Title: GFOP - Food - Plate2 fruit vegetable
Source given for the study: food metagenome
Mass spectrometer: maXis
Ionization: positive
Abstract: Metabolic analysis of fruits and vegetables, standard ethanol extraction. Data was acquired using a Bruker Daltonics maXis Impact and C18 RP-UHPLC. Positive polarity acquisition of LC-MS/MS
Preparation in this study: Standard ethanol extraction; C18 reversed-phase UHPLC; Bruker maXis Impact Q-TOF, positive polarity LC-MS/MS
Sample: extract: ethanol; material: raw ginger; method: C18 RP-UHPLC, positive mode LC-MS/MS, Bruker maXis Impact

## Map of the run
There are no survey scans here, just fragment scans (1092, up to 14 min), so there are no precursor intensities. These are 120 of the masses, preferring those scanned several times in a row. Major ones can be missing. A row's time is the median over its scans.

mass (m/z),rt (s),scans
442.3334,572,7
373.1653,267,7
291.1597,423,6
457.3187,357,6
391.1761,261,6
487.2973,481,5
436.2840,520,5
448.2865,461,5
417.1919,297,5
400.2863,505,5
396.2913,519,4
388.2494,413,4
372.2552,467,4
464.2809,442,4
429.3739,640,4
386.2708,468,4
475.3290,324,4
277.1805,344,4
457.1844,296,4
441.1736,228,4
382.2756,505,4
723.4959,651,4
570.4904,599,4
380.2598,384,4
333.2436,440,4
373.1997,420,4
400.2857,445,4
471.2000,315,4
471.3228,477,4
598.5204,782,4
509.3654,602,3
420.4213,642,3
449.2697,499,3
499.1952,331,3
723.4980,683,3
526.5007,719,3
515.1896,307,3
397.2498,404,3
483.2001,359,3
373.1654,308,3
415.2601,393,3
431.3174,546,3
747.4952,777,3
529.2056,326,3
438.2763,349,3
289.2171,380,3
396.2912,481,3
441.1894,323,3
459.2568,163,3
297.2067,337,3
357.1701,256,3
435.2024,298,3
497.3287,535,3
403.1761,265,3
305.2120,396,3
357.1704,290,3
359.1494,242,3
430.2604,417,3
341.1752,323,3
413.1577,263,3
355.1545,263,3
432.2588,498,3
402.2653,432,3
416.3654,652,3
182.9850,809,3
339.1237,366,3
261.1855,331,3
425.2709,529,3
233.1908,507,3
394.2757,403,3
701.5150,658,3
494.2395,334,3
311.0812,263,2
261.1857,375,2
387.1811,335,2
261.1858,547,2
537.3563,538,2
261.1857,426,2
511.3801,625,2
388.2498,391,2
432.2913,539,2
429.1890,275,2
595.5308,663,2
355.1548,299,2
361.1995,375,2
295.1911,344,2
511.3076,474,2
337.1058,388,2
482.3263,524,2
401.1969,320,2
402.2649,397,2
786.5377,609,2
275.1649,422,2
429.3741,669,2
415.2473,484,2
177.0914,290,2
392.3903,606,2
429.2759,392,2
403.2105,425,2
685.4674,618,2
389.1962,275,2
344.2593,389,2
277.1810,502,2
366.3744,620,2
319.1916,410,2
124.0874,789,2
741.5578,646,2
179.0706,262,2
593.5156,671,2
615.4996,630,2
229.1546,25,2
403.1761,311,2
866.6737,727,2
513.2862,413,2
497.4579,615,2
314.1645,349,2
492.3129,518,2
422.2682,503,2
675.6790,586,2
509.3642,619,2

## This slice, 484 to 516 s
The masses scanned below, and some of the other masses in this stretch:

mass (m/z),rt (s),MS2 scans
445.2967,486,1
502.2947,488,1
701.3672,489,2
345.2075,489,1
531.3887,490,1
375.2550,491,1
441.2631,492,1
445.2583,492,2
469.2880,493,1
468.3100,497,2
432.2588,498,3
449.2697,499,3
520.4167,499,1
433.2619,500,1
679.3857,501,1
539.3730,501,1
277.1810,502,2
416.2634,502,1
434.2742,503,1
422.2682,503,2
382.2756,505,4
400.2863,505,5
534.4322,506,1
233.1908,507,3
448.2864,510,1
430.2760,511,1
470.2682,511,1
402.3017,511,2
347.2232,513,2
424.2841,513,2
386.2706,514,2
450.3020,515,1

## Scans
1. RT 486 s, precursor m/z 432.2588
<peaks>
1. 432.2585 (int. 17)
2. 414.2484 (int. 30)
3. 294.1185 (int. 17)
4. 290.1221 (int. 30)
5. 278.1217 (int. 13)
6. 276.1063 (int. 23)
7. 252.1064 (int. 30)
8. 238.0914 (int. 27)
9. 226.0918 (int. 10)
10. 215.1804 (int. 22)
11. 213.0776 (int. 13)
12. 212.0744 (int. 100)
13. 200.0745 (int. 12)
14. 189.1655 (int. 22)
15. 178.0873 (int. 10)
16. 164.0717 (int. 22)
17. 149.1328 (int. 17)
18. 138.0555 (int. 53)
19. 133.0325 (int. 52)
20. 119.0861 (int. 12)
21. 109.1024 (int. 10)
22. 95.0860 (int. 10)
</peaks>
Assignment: Mass differences fit H2O to 414.2484. Low-mass fragments fit 149.1328 C11H17+, 138.0555 C7H8NO2+, 119.0861 C9H11+, 95.0860 C7H11+. Candidate ion formulas, none certain: C25H38NO3S+ 0.37. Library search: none.

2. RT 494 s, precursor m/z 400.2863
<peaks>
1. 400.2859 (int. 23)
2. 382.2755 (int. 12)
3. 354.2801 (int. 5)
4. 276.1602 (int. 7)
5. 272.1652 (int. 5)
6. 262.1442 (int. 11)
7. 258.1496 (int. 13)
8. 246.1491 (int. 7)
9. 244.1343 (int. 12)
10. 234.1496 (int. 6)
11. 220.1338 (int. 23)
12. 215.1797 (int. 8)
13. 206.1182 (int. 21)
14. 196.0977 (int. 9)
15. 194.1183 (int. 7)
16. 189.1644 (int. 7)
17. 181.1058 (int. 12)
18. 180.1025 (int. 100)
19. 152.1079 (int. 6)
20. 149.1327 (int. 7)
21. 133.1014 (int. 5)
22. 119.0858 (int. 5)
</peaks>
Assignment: Tentative composition C25H38NO3+.
Annotated peaks: 119.0858: C9H11+ | 133.1014: C10H13+ | 149.1327: C11H17+ | 152.1079: C9H14NO+ | 180.1025: C10H14NO2+ | 189.1644: C14H21+ | 194.1183: C11H16NO2+ | 196.0977: C10H14NO3+ | 206.1182: C12H16NO2+ | 215.1797: C16H23+ | 220.1338: C13H18NO2+ | 234.1496: C14H20NO2+ | 244.1343: C15H18NO2+ | 246.1491: C15H20NO2+ | 258.1496: C16H20NO2+ | 262.1442: C15H20NO3+ | 272.1652: C17H22NO2+ | 276.1602: C16H22NO3+ | 354.2801: C24H36NO+ (CH2O2 lost) | 382.2755: C25H36NO2+ (H2O lost) | 400.2859: precursor

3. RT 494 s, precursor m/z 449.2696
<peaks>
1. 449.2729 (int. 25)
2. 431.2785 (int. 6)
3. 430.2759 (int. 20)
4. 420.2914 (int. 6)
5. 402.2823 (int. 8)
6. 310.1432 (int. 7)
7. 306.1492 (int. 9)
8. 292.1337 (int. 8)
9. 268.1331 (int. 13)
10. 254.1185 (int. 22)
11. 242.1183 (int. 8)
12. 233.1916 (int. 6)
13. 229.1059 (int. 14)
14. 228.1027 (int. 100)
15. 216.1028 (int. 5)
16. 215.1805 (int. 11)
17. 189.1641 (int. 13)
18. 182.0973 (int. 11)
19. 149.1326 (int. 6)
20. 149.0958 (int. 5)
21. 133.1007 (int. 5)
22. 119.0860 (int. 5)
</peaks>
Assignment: Low-mass fragments fit 149.1326 C11H17+, 119.0860 C9H11+. No formula scored well. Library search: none.

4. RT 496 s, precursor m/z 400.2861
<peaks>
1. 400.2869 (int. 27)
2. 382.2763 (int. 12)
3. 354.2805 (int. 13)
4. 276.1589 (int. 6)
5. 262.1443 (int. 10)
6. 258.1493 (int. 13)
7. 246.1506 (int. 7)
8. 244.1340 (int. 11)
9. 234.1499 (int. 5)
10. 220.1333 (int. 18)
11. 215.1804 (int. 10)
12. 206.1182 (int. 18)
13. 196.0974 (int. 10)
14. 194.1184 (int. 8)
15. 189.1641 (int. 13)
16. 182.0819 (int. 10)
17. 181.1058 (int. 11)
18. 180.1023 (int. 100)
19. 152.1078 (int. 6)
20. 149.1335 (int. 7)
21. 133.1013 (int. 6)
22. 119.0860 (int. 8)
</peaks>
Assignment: Tentative composition C25H38NO3+.
Annotated peaks: 119.0860: C9H11+ | 133.1013: C10H13+ | 149.1335: C11H17+ | 152.1078: C9H14NO+ | 180.1023: C10H14NO2+ | 182.0819: C9H12NO3+ | 189.1641: C14H21+ | 194.1184: C11H16NO2+ | 196.0974: C10H14NO3+ | 206.1182: C12H16NO2+ | 215.1804: C16H23+ | 220.1333: C13H18NO2+ | 234.1499: C14H20NO2+ | 244.1340: C15H18NO2+ | 246.1506: C15H20NO2+ | 258.1493: C16H20NO2+ | 262.1443: C15H20NO3+ | 276.1589: C16H22NO3+ | 354.2805: C24H36NO+ (CH2O2 lost) | 382.2763: C25H36NO2+ (H2O lost) | 400.2869: precursor

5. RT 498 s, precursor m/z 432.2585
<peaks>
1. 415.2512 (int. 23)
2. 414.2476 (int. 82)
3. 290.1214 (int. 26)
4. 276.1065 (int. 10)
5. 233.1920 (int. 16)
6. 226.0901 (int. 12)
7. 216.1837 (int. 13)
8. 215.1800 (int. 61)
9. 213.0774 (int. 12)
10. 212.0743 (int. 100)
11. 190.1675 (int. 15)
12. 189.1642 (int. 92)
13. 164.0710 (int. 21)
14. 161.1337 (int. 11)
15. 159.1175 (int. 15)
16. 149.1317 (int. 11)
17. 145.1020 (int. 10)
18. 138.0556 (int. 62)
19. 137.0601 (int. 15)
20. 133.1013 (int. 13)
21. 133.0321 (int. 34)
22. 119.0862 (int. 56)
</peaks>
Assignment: Mass differences fit H2O to 414.2476. Low-mass fragments fit 159.1175 C12H15+, 145.1020 C11H13+, 138.0556 C7H8NO2+, 133.1013 C10H13+, 119.0862 C9H11+. No formula scored well. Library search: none.

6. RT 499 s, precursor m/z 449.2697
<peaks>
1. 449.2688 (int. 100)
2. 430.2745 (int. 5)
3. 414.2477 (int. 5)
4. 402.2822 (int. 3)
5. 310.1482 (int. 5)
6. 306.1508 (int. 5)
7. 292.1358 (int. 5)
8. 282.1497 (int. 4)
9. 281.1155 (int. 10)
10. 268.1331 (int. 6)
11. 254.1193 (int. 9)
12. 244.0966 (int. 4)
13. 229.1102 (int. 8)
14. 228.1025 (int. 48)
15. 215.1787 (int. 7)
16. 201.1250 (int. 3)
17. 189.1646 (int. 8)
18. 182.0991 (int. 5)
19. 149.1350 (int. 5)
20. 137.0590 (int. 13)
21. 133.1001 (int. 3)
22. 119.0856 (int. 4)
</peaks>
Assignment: Low-mass fragments fit 119.0856 C9H11+. No formula scored well. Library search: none.

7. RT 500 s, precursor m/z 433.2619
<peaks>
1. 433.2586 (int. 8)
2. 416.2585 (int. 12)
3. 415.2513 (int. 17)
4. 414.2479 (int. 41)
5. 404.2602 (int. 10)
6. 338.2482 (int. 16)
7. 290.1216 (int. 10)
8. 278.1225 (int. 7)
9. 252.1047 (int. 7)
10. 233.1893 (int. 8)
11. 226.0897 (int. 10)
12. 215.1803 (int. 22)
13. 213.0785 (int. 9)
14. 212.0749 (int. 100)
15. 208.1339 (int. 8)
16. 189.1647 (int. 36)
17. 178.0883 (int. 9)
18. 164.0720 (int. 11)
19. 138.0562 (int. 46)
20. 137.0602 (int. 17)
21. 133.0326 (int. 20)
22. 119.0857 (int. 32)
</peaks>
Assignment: Low-mass fragments fit 119.0857 C9H11+. No formula scored well. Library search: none.

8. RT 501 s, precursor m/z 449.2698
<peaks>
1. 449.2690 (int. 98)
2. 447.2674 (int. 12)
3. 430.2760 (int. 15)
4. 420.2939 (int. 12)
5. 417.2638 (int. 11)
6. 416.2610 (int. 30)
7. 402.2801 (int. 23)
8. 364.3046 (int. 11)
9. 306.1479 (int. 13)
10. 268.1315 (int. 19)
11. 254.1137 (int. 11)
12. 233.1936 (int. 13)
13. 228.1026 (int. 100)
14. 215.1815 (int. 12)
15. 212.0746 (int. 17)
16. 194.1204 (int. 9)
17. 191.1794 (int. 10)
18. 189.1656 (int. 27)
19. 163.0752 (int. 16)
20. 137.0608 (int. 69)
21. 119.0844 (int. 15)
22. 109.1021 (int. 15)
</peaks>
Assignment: Low-mass fragments fit 109.1021 C8H13+. No formula scored well. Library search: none.

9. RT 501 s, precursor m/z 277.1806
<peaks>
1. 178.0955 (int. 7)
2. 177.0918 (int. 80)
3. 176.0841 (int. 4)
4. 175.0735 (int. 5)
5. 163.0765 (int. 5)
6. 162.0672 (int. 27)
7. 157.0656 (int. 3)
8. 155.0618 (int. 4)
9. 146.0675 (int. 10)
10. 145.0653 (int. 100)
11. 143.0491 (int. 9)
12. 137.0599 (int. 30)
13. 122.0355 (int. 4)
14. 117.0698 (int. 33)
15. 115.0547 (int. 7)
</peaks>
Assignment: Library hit: 6-Gingerol; C17H26O4; [M+H-H2O]+; CCCCCC(O)CC(=O)CCc1ccc(O)c(OC)c1.
Annotated peaks: 115.0547: C9H7+ | 117.0698: C9H9+ | 143.0491: C10H7O+ | 145.0653: C10H9O+ | 162.0672: C10H10O2+• | 163.0765: C10H11O2+ | 177.0918: C11H13O2+

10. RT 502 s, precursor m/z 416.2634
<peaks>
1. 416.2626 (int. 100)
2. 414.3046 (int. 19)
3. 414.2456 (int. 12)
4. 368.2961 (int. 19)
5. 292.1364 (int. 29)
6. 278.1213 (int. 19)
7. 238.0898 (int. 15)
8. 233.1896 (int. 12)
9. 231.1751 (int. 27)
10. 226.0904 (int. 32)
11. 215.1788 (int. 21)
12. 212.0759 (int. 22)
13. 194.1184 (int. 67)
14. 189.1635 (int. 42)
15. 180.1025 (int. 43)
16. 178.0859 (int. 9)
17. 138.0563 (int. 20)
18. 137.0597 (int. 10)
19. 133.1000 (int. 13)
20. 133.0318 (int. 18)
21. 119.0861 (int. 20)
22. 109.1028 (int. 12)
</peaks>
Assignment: Candidate ion formulas, none certain: C25H38NO2S+ 0.67. If right, neutral C25H37NO2S, [M+H]+. Assuming C25H38NO2S+: fragments: 368.2961 C25H38NO+, 292.1364 C16H22NO2S+, 278.1213 C15H20NO2S+, 238.0898 C12H16NO2S+, 233.1896 C16H25O+, 231.1751 C16H23O+, 226.0904 C11H16NO2S+, 194.1184 C11H16NO2+, 189.1635 C14H21+, 180.1025 C10H14NO2+, 178.0859 C10H12NO2+, 138.0563 C7H8NO2+, 133.0318 C5H9O2S+, 119.0861 C9H11+. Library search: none.

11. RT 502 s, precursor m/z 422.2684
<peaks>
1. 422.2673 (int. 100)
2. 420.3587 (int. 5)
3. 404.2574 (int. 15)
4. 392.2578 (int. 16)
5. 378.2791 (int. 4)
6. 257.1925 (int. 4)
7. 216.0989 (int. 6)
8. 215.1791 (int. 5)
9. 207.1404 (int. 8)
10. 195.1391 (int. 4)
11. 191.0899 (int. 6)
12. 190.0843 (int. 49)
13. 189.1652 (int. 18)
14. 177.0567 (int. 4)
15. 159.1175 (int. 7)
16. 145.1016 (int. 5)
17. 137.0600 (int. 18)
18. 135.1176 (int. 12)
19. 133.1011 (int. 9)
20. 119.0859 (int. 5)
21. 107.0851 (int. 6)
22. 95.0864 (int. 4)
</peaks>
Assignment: Tentative composition C25H37NNaO3+. This ion alone may not settle the call.
Annotated peaks: 95.0864: C7H11+ | 107.0851: C8H11+ | 119.0859: C9H11+ | 133.1011: C10H13+ | 135.1176: C10H15+ | 145.1016: C11H13+ | 159.1175: C12H15+ | 189.1652: C14H21+ | 190.0843: C9H13NNaO2+ | 195.1391: C12H19O2+ | 215.1791: C16H23+ | 378.2791: C24H37NNaO+ (CO2 lost) | 392.2578: C24H35NNaO2+ (CH2O lost) | 404.2574: C25H35NNaO2+ (H2O lost) | 422.2673: precursor

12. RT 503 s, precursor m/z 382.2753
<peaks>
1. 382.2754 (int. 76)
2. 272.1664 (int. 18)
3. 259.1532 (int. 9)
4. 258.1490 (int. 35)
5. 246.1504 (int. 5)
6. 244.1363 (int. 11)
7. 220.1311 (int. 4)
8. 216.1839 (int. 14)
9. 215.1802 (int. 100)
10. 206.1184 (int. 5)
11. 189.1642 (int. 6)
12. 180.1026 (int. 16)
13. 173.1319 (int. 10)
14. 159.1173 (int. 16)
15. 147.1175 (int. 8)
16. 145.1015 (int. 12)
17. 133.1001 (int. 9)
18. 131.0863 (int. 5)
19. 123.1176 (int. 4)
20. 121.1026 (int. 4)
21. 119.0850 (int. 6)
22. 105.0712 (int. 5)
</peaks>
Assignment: Tentative composition C25H36NO2+.
Annotated peaks: 119.0850: C9H11+ | 131.0863: C10H11+ | 145.1015: C11H13+ | 147.1175: C11H15+ | 159.1173: C12H15+ | 180.1026: C10H14NO2+ | 189.1642: C14H21+ | 206.1184: C12H16NO2+ | 215.1802: C16H23+ | 246.1504: C15H20NO2+ | 258.1490: C16H20NO2+ | 272.1664: C17H22NO2+ | 382.2754: precursor

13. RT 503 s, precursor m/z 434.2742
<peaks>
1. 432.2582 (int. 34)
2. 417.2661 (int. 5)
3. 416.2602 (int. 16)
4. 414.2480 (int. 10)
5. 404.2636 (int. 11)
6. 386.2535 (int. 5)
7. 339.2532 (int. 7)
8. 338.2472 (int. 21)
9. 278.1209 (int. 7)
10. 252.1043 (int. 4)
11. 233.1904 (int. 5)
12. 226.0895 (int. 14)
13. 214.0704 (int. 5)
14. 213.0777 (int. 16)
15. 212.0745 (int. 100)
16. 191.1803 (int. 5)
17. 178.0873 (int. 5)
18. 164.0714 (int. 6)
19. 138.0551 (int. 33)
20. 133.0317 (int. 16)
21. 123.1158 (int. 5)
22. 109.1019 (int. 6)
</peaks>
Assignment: Tentative composition C25H40NO3S+.
Annotated peaks: 109.1019: C8H13+ | 133.0317: C5H9O2S+ | 138.0551: C7H8NO2+ | 164.0714: C9H10NO2+ | 178.0873: C10H12NO2+ | 191.1803: C14H23+ | 212.0745: C10H14NO2S+ | 226.0895: C11H16NO2S+ | 233.1904: C16H25O+ | 278.1209: C15H20NO2S+ | 386.2535: C24H36NOS+ (CH4O2 lost) | 404.2636: C24H38NO2S+ (CH2O lost)

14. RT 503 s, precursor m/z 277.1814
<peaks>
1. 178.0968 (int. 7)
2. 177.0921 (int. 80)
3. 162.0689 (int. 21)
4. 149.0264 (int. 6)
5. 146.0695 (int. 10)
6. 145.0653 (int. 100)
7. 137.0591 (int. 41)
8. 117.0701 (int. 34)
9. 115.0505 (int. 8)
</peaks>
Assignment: 6-Gingerol, C17H26O4, [M+H-H2O]+, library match (level 2). SMILES CCCCCC(O)CC(=O)CCc1ccc(O)c(OC)c1 Isomers are not excluded.
Annotated peaks: 117.0701: C9H9+ | 145.0653: C10H9O+ | 162.0689: C10H10O2+• | 177.0921: C11H13O2+

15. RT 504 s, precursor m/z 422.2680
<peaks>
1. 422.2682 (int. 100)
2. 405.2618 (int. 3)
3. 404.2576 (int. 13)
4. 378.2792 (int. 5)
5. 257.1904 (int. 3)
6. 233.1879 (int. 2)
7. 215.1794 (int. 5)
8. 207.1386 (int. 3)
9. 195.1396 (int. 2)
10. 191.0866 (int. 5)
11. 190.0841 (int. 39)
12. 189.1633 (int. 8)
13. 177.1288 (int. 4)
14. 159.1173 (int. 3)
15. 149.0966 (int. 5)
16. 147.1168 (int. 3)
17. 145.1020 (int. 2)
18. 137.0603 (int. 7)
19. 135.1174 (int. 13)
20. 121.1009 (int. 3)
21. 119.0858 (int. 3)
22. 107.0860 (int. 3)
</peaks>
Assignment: Tentative composition C25H37NNaO3+. This ion alone may not settle the call.
Annotated peaks: 107.0860: C8H11+ | 119.0858: C9H11+ | 121.1009: C9H13+ | 135.1174: C10H15+ | 145.1020: C11H13+ | 147.1168: C11H15+ | 149.0966: C10H13O+ | 159.1173: C12H15+ | 177.1288: C12H17O+ | 190.0841: C9H13NNaO2+ | 207.1386: C13H19O2+ | 215.1794: C16H23+ | 233.1879: C14H26NaO+ | 257.1904: C18H25O+ | 378.2792: C24H37NNaO+ (CO2 lost) | 404.2576: C25H35NNaO2+ (H2O lost) | 422.2682: precursor

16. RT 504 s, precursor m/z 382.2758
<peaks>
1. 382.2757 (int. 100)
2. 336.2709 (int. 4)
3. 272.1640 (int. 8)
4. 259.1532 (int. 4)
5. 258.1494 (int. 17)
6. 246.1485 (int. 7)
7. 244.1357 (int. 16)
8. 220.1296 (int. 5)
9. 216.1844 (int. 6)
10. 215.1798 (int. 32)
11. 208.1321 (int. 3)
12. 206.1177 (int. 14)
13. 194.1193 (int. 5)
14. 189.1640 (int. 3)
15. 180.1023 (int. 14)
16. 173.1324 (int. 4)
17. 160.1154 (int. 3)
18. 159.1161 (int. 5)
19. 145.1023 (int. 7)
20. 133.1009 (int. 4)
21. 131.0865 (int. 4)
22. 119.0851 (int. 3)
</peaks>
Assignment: Tentative composition C25H36NO2+.
Annotated peaks: 119.0851: C9H11+ | 131.0865: C10H11+ | 133.1009: C10H13+ | 145.1023: C11H13+ | 173.1324: C13H17+ | 180.1023: C10H14NO2+ | 189.1640: C14H21+ | 206.1177: C12H16NO2+ | 215.1798: C16H23+ | 246.1485: C15H20NO2+ | 258.1494: C16H20NO2+ | 336.2709: C24H34N+ (CH2O2 lost) | 382.2757: precursor

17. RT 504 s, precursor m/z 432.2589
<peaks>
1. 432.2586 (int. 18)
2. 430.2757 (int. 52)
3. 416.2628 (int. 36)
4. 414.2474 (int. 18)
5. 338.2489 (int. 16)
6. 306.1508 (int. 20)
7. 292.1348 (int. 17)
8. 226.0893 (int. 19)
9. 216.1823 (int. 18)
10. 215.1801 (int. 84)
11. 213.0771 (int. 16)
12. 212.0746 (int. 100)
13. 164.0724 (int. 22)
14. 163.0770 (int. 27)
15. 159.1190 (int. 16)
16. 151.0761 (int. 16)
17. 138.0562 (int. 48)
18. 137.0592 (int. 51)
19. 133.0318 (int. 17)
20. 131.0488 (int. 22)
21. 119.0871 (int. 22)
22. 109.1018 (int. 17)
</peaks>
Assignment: Mass differences fit H2O to 414.2474. Low-mass fragments fit 151.0761 C9H11O2+, 109.1018 C8H13+. No formula scored well. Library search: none.

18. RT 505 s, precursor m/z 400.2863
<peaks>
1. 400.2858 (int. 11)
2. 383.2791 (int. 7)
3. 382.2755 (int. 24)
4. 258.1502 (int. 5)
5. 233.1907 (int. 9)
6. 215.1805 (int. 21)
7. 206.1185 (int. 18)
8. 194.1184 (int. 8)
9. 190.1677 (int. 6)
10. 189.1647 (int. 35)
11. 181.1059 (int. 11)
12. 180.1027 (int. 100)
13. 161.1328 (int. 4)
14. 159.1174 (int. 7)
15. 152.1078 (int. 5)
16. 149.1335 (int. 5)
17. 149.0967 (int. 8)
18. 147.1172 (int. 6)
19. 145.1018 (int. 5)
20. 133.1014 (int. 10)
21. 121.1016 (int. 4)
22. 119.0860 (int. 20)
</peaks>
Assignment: Tentative composition C25H38NO3+.
Annotated peaks: 119.0860: C9H11+ | 121.1016: C9H13+ | 133.1014: C10H13+ | 145.1018: C11H13+ | 147.1172: C11H15+ | 149.0967: C10H13O+ | 149.1335: C11H17+ | 152.1078: C9H14NO+ | 159.1174: C12H15+ | 161.1328: C12H17+ | 180.1027: C10H14NO2+ | 189.1647: C14H21+ | 194.1184: C11H16NO2+ | 206.1185: C12H16NO2+ | 215.1805: C16H23+ | 233.1907: C16H25O+ | 258.1502: C16H20NO2+ | 382.2755: C25H36NO2+ (H2O lost) | 400.2858: precursor

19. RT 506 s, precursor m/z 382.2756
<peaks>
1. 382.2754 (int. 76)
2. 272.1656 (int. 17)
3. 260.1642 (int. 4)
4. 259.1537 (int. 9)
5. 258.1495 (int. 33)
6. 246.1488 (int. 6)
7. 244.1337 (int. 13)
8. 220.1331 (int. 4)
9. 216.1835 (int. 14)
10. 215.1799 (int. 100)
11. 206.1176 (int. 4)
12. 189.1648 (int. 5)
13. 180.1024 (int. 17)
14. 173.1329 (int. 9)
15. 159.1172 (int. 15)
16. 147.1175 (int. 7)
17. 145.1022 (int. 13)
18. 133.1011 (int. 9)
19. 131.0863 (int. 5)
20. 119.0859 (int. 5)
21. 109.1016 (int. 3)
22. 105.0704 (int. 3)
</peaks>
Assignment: Tentative composition C25H36NO2+.
Annotated peaks: 119.0859: C9H11+ | 131.0863: C10H11+ | 133.1011: C10H13+ | 145.1022: C11H13+ | 147.1175: C11H15+ | 159.1172: C12H15+ | 173.1329: C13H17+ | 180.1024: C10H14NO2+ | 189.1648: C14H21+ | 215.1799: C16H23+ | 220.1331: C13H18NO2+ | 244.1337: C15H18NO2+ | 246.1488: C15H20NO2+ | 258.1495: C16H20NO2+ | 260.1642: C16H22NO2+ | 272.1656: C17H22NO2+ | 382.2754: precursor

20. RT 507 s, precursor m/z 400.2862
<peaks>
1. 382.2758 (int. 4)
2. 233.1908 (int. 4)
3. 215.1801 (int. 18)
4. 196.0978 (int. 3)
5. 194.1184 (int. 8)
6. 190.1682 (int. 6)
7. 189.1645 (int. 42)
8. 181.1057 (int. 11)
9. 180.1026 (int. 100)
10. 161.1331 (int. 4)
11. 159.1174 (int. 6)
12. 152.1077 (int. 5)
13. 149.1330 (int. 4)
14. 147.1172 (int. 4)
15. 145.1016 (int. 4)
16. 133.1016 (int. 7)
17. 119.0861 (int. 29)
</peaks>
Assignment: Tentative composition C25H38NO3+.
Annotated peaks: 119.0861: C9H11+ | 133.1016: C10H13+ | 152.1077: C9H14NO+ | 159.1174: C12H15+ | 161.1331: C12H17+ | 180.1026: C10H14NO2+ | 189.1645: C14H21+ | 194.1184: C11H16NO2+ | 215.1801: C16H23+ | 382.2758: C25H36NO2+ (H2O lost)

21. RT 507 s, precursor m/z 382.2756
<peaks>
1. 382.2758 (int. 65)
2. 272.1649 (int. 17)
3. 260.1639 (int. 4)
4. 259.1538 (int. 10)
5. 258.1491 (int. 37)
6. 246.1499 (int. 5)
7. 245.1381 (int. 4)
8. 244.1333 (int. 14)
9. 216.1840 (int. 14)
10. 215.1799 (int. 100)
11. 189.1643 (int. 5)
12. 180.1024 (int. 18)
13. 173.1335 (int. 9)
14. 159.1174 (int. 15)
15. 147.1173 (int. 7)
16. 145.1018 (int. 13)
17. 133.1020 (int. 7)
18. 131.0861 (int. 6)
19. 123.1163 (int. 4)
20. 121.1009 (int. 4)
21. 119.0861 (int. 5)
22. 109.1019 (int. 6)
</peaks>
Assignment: Tentative composition C25H36NO2+.
Annotated peaks: 109.1019: C8H13+ | 119.0861: C9H11+ | 131.0861: C10H11+ | 133.1020: C10H13+ | 145.1018: C11H13+ | 147.1173: C11H15+ | 159.1174: C12H15+ | 173.1335: C13H17+ | 180.1024: C10H14NO2+ | 189.1643: C14H21+ | 215.1799: C16H23+ | 244.1333: C15H18NO2+ | 246.1499: C15H20NO2+ | 258.1491: C16H20NO2+ | 272.1649: C17H22NO2+ | 382.2758: precursor

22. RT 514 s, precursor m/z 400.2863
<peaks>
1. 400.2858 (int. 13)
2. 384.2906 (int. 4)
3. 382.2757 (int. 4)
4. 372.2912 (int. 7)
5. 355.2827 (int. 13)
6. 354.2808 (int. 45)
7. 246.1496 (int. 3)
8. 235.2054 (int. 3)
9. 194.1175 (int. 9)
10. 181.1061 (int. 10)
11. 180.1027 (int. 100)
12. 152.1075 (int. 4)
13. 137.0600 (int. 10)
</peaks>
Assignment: Tentative composition C25H38NO3+.
Annotated peaks: 180.1027: C10H14NO2+ | 194.1175: C11H16NO2+ | 354.2808: C24H36NO+ (CH2O2 lost) | 372.2912: C24H38NO2+ (CO lost) | 382.2757: C25H36NO2+ (H2O lost) | 400.2858: precursor

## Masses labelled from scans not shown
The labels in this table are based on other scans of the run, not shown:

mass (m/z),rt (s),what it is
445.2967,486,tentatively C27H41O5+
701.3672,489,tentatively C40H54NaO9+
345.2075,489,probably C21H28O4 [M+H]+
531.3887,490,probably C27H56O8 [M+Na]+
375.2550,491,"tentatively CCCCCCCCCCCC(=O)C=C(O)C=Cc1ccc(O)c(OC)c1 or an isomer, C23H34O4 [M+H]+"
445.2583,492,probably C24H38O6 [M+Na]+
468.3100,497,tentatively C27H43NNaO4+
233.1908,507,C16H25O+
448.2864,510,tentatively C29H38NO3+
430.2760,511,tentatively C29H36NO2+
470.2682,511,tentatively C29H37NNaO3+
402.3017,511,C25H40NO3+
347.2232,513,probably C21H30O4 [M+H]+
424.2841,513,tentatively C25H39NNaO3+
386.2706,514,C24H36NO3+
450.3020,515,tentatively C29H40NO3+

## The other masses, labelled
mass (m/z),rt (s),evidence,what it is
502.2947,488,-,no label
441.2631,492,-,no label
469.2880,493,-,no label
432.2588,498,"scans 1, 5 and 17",no label
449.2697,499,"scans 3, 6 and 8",no label
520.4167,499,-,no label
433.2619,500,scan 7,no label
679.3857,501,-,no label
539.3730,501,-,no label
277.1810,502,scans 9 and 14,"putatively 6-Gingerol, C17H26O4 [M+H-H2O]+"
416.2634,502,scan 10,no label
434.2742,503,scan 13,tentatively C25H40NO3S+
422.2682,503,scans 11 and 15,tentatively C25H37NNaO3+
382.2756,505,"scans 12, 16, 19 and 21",tentatively C25H36NO2+
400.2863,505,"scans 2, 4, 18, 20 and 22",tentatively C25H38NO3+
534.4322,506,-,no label